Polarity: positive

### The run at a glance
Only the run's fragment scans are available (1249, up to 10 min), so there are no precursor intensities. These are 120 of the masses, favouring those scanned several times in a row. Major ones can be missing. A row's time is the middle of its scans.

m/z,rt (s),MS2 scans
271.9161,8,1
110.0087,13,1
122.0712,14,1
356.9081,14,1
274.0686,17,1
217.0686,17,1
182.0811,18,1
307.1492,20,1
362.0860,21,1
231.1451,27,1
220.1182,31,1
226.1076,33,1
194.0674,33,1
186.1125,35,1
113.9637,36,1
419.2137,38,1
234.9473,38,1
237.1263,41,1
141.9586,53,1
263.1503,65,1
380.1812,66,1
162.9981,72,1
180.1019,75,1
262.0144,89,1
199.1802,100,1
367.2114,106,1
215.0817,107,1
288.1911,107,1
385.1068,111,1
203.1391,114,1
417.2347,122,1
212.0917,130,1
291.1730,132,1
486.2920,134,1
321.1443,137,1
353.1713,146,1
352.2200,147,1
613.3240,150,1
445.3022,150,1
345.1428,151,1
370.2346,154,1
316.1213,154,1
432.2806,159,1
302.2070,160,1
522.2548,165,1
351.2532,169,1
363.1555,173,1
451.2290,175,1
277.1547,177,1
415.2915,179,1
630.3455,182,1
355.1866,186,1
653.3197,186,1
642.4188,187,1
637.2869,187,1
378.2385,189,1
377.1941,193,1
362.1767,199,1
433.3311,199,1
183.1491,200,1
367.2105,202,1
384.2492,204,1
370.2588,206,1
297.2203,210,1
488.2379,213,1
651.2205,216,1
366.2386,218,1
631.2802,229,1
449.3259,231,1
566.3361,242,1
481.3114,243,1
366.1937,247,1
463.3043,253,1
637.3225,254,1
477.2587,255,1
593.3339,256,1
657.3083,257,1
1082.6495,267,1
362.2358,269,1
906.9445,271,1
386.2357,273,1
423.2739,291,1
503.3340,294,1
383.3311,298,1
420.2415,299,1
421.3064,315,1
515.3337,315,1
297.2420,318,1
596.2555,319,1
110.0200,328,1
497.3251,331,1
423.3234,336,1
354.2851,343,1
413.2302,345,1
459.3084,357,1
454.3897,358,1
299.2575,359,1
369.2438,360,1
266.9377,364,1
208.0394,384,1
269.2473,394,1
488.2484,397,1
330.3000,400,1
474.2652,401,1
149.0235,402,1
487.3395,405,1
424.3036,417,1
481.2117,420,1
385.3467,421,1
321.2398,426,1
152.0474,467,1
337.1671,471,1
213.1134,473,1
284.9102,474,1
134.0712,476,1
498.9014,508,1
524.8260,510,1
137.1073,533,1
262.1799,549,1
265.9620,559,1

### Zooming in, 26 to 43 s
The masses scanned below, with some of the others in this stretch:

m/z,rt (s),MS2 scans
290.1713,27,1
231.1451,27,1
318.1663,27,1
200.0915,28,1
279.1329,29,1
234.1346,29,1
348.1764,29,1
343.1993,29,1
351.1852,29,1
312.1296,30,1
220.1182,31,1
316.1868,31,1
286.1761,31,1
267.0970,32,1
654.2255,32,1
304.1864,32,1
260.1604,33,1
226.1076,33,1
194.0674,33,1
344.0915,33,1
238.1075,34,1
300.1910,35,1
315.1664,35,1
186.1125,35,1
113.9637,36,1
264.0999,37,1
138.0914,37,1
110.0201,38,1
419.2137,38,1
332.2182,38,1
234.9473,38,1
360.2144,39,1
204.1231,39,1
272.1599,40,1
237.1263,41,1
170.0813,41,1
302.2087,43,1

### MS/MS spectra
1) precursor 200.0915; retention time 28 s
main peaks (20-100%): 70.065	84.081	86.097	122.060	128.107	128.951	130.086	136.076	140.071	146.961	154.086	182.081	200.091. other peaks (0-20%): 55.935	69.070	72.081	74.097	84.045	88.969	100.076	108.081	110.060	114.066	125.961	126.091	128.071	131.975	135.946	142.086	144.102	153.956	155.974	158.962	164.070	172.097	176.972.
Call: C9H14NO4+; most likely C9H13NO4 as [M+H]+. No structure assigned. Confidence 0.72.
Peak formulas, by exact mass: 200.091 C9H14NO4+ (precursor); 182.081 C9H12NO3+ (loss of H2O); 172.097 C8H14NO3+ (loss of CO); 164.070 C9H10NO2+ (loss of 2 H2O); 154.086 C8H12NO2+ (loss of CH2O2); 144.102 C7H14NO2+ (loss of C2O2); 142.086 C7H12NO2+ (loss of C2H2O2); 140.071 C7H10NO2+ (loss of C2H4O2); 136.076 C8H10NO+ (loss of CH2O2 + H2O); 130.086 C6H12NO2+ (loss of C3H2O2); 128.107 C7H14NO+ (loss of C2O3); 128.071 C6H10NO2+ (loss of C3H4O2); 126.091 C7H12NO+ (loss of C2H2O3); 122.060 C7H8NO+ (loss of C2H6O3); 110.060 C6H8NO+ (loss of C3H6O3); 108.081 C7H10N+ (loss of C2H4O4); 100.076 C5H10NO+; 86.097 C5H12N+; 84.081 C5H10N+; 84.045 C4H6NO+; 72.081 C4H10N+; 70.065 C4H8N+; 69.070 C5H9+

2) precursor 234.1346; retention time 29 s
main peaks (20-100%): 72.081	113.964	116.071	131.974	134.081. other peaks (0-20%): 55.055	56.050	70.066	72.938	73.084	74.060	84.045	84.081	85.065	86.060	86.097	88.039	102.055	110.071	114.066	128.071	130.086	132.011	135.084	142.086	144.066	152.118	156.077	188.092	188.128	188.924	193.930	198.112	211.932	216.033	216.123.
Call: C10H20NO5+; most likely C10H19NO5 as [M+H]+. No structure assigned. A better scan would help confirm this. Confidence 0.74.
Peak formulas, by exact mass: 216.123 C10H18NO4+ (loss of H2O); 198.112 C10H16NO3+ (loss of 2 H2O); 188.128 C9H18NO3+ (loss of CH2O2); 188.092 C8H14NO4+ (loss of C2H6O); 144.066 C6H10NO3+ (loss of C4H10O2); 142.086 C7H12NO2+ (loss of C3H8O3); 134.081 C5H12NO3+; 130.086 C6H12NO2+; 128.071 C6H10NO2+; 116.071 C5H10NO2+; 102.055 C4H8NO2+; 88.039 C3H6NO2+; 86.097 C5H12N+; 86.060 C4H8NO+; 85.065 C5H9O+; 84.081 C5H10N+; 84.045 C4H6NO+; 74.060 C3H8NO+; 72.081 C4H10N+; 70.066 C4H8N+; 56.050 C3H6N+; 55.055 C4H7+

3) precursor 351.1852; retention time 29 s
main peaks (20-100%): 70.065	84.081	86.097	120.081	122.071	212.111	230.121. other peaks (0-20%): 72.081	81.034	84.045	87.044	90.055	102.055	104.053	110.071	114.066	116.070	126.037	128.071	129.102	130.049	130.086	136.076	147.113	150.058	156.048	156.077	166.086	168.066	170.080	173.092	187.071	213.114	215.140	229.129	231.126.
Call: Tentative formulas, best first: C17H27N4O2S+, score 0.37. Fragments with one fitting formula: 156.077 C6H10N3O2+, 130.086 C6H12NO2+, 129.102 C6H13N2O+, 122.071 C6H8N3+, 120.081 C8H10N+, 110.071 C5H8N3+, 102.055 C4H8NO2+, 86.097 C5H12N+, 84.081 C5H10N+, 84.045 C4H6NO+, 72.081 C4H10N+, 70.065 C4H8N+.

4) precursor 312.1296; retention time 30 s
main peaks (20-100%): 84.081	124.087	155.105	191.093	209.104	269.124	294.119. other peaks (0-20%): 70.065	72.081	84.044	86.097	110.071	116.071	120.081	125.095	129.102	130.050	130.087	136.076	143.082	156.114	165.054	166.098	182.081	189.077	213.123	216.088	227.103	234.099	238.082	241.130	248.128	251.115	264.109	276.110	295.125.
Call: Tentative formulas, best first: C12H18N5O5+, score 0.72. The first would be C12H17N5O5 as [M+H]+. Assuming C12H18N5O5+: fragments: 294.119 C12H16N5O4+, 276.110 C12H14N5O3+, 269.124 C11H17N4O4+, 264.109 C11H14N5O3+, 251.115 C11H15N4O3+, 241.130 C10H17N4O3+, 238.082 C10H12N3O4+, 234.099 C10H12N5O2+, 227.103 C10H15N2O4+, 216.088 C10H10N5O+, 213.123 C10H17N2O3+, 209.104 C9H13N4O2+, 191.093 C9H11N4O+, 189.077 C9H9N4O+, 182.081 C9H12NO3+, 166.098 C8H12N3O+, 165.054 C9H9O3+, 156.114 C7H14N3O+, 143.082 C6H11N2O2+, 136.076 C8H10NO+, 130.087 C6H12NO2+, 130.050 C5H8NO3+, 129.102 C6H13N2O+, 124.087 C6H10N3+, 120.081 C8H10N+, 116.071 C5H10NO2+, 110.071 C5H8N3+, 86.097 C5H12N+, 84.081 C5H10N+, 84.044 C4H6NO+, 72.081 C4H10N+, 70.065 C4H8N+. Precursor loses H2O to 294.119, HNCO to 269.124.

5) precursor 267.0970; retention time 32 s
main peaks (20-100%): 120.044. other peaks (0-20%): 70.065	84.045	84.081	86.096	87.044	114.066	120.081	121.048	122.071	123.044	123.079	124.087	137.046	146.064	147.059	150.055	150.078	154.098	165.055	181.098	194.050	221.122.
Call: Likely Aminobenzoyl-glutamate, Nc1ccc(C(=O)NC(CCC(=O)O)C(=O)O)cc1 (C12H14N2O5, [M+H]+). Confidence 0.75.
Possible structures for C12H14N2O5 [M+H]+ (probability): Aminobenzoyl-glutamate, Nc1ccc(C(=O)NC(CCC(=O)O)C(=O)O)cc1, p=0.75; none of these, p=0.25
Peak formulas, by exact mass: 181.098 C9H13N2O2+ (loss of C3H2O3); 123.044 C7H7O2+; 120.081 C8H10N+; 120.044 C7H6NO+ (piece *C(=O)c1ccc(N)cc1); 87.044 C4H7O2+; 84.081 C5H10N+; 70.065 C4H8N+

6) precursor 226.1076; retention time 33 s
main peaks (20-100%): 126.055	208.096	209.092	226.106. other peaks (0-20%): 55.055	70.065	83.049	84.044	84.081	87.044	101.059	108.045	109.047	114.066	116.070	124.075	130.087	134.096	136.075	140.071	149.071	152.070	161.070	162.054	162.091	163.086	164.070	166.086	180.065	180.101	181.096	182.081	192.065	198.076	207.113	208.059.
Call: Ion formula C11H16NO4+; adduct and structure open. A better scan would help confirm this. Confidence 0.93.
Peak formulas, by exact mass: 226.106 C11H16NO4+ (precursor); 198.076 C9H12NO4+ (loss of C2H4); 182.081 C9H12NO3+ (loss of C2H4O); 180.065 C9H10NO3+ (loss of C2H6O); 166.086 C9H12NO2+ (loss of C2H4O2); 162.091 C10H12NO+ (loss of CH2O2 + H2O); 162.054 C9H8NO2+; 152.070 C8H10NO2+ (loss of C3H6O2); 140.071 C7H10NO2+ (loss of C4H6O2); 136.075 C8H10NO+ (loss of C3H6O3); 134.096 C9H12N+ (loss of C2H4O4); 130.087 C6H12NO2+ (loss of C5H4O2); 126.055 C6H8NO2+; 124.075 C7H10NO+; 116.070 C5H10NO2+; 108.045 C6H6NO+; 101.059 C5H9O2+; 87.044 C4H7O2+; 84.081 C5H10N+; 84.044 C4H6NO+; 83.049 C5H7O+; 70.065 C4H8N+; 55.055 C4H7+

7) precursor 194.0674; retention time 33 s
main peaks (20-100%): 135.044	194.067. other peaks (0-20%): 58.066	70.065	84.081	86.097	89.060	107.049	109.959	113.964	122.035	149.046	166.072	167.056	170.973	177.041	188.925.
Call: Ion formula C7H8N5O2+; adduct and structure open. A better scan would help confirm this.

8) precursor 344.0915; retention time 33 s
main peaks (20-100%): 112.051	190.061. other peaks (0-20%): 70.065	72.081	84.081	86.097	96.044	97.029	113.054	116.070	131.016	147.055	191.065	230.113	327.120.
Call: Tentative formulas, best first: C13H18N3O6S+, score 0.68. The first would be C13H17N3O6S as [M+H]+. Assuming C13H18N3O6S+: fragments: 190.061 C9H8N3O2+, 147.055 C8H7N2O+, 112.051 C4H6N3O+, 86.097 C5H12N+, 70.065 C4H8N+.

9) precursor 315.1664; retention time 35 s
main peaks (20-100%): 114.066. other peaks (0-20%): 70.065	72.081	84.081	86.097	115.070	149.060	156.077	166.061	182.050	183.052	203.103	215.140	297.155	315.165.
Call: Best ion formula, uncertain: C13H23N4O5+. Another ion of the same compound would help confirm this. Confidence 0.60.
Peak formulas, by exact mass: 315.165 C13H23N4O5+ (precursor); 297.155 C13H21N4O4+ (loss of H2O); 203.103 C8H15N2O4+; 166.061 C7H8N3O2+; 114.066 C4H8N3O+; 86.097 C5H12N+; 84.081 C5H10N+; 70.065 C4H8N+

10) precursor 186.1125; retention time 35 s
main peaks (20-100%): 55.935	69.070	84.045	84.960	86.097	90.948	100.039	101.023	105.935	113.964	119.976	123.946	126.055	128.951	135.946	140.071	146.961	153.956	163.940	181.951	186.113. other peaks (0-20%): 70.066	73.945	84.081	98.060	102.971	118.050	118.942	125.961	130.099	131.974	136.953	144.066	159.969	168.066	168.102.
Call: Best ion formula, uncertain: C9H16NO3+. A better scan would help confirm this. Much of the strong signal is not assigned to this ion.

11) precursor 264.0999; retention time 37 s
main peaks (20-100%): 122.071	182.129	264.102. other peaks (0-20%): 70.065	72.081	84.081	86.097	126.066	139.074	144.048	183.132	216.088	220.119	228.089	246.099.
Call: Fragments with one fitting formula: 126.066 C5H8N3O+, 122.071 C6H8N3+, 86.097 C5H12N+, 84.081 C5H10N+, 70.065 C4H8N+.

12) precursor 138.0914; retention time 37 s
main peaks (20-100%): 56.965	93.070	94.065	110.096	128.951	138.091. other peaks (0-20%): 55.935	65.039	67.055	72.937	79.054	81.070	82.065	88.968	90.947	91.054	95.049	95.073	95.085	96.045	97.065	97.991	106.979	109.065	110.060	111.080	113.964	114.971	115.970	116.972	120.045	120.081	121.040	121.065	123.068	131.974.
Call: Best ion formula, uncertain: C8H12NO+. Confidence 0.78.
Peak formulas, by exact mass: 138.091 C8H12NO+ (precursor); 121.065 C8H9O+ (loss of NH3); 120.081 C8H10N+ (loss of H2O); 110.096 C7H12N+ (loss of CO); 110.060 C6H8NO+ (loss of C2H4); 109.065 C7H9O+ (loss of CH3N); 95.085 C7H11+ (loss of HNCO); 95.049 C6H7O+ (loss of C2H5N); 94.065 C6H8N+ (loss of C2H4O); 93.070 C7H9+ (loss of CH3NO); 91.054 C7H7+ (loss of CH5NO); 82.065 C5H8N+ (loss of C3H4O); 81.070 C6H9+ (loss of C2H3NO); 79.054 C6H7+ (loss of C2H5NO); 67.055 C5H7+ (loss of C3H5NO)

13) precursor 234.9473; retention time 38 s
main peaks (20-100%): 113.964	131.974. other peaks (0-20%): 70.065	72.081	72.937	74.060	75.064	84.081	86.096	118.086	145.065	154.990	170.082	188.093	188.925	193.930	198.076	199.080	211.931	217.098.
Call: Reads as inorganic or metal-containing ion. Confidence 0.80.

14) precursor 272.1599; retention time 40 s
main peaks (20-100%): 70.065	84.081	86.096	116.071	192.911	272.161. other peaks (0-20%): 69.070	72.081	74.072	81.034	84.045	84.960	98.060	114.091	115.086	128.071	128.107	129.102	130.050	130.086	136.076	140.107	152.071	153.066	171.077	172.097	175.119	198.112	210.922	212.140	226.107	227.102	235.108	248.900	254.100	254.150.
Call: C12H22N3O4+; most likely C12H21N3O4 as [M+H]+. No structure assigned. A better scan would help confirm this. Confidence 0.75.
Peak formulas, by exact mass: 272.161 C12H22N3O4+ (precursor); 254.150 C12H20N3O3+ (loss of H2O); 227.102 C10H15N2O4+ (loss of C2H7N); 226.107 C11H16NO4+ (loss of CH6N2); 212.140 C10H18N3O2+ (loss of C2H4O2); 198.112 C10H16NO3+ (loss of C2H6N2O); 172.097 C8H14NO3+; 171.077 C7H11N2O3+; 153.066 C7H9N2O2+; 152.071 C8H10NO2+; 140.107 C8H14NO+; 136.076 C8H10NO+; 130.086 C6H12NO2+; 130.050 C5H8NO3+; 129.102 C6H13N2O+; 128.107 C7H14NO+; 128.071 C6H10NO2+; 116.071 C5H10NO2+; 115.086 C5H11N2O+; 114.091 C6H12NO+; 98.060 C5H8NO+; 86.096 C5H12N+; 84.081 C5H10N+; 84.045 C4H6NO+; 81.034 C5H5O+; 72.081 C4H10N+; 70.065 C4H8N+; 69.070 C5H9+

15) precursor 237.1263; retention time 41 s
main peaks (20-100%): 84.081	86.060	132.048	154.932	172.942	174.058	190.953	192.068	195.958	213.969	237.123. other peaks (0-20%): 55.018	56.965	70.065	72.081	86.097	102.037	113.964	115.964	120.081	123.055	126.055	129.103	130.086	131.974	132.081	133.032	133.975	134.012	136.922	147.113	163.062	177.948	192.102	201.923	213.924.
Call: Precursor loses C2H7N to 192.068. Fragments with one fitting formula: 129.103 C6H13N2O+, 86.097 C5H12N+, 86.060 C4H8NO+, 84.081 C5H10N+, 72.081 C4H10N+, 70.065 C4H8N+.

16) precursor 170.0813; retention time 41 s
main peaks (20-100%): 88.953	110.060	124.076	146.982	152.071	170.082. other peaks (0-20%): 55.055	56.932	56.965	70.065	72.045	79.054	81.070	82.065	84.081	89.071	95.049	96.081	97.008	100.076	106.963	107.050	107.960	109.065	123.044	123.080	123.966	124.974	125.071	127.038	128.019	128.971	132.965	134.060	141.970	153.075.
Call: C8H12NO3+; most likely C8H11NO3 as [M+H]+. No structure assigned. Confidence 0.71.
Peak formulas, by exact mass: 170.082 C8H12NO3+ (precursor); 152.071 C8H10NO2+ (loss of H2O); 134.060 C8H8NO+ (loss of 2 H2O); 124.076 C7H10NO+ (loss of CH2O2); 123.044 C7H7O2+ (loss of CH5NO); 110.060 C6H8NO+ (loss of C2H4O2); 109.065 C7H9O+ (loss of CH3NO2); 96.081 C6H10N+ (loss of C2H2O3); 81.070 C6H9+ (loss of C2H3NO3); 72.045 C3H6NO+ (loss of C5H6O2); 70.065 C4H8N+

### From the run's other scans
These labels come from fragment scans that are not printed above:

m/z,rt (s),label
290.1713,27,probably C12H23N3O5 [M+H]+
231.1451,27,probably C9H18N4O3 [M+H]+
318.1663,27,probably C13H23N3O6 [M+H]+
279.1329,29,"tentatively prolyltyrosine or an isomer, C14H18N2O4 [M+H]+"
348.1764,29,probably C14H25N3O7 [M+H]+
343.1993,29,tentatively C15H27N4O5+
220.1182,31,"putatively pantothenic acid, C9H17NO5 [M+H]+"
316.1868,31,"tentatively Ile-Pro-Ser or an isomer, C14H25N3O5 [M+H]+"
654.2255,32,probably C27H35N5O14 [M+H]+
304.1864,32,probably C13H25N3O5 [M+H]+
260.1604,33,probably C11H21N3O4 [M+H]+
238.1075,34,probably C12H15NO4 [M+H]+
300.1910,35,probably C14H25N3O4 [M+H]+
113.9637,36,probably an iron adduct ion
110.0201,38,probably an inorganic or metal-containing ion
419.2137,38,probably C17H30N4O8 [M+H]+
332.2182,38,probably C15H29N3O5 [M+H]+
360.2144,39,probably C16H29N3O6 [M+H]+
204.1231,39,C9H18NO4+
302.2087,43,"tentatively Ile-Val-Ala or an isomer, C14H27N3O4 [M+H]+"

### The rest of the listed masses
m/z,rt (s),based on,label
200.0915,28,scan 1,probably C9H13NO4 [M+H]+
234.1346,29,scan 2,probably C10H19NO5 [M+H]+
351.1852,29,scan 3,unassigned
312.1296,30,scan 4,unassigned
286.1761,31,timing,probably [M+H-H2O]+ of the molecule that gives 304.1864 (C13H25N3O5)
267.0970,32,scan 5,"likely Aminobenzoyl-glutamate, C12H14N2O5 [M+H]+"
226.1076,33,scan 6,probably C11H16NO4+
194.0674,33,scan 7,probably C7H8N5O2+
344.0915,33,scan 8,unassigned
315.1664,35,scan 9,tentatively C13H23N4O5+
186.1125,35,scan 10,tentatively C9H16NO3+ (the spectrum may be mixed)
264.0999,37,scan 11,unassigned
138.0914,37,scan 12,tentatively C8H12NO+
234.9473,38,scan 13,probably an inorganic or metal-containing ion
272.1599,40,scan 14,probably C12H21N3O4 [M+H]+
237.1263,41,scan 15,unassigned
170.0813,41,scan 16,probably C8H11NO3 [M+H]+

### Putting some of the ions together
- At 32 s, 2 masses probably come from one molecule, C13H25N3O5: 304.1864 [M+H]+ and 286.1761 [M+H-H2O]+.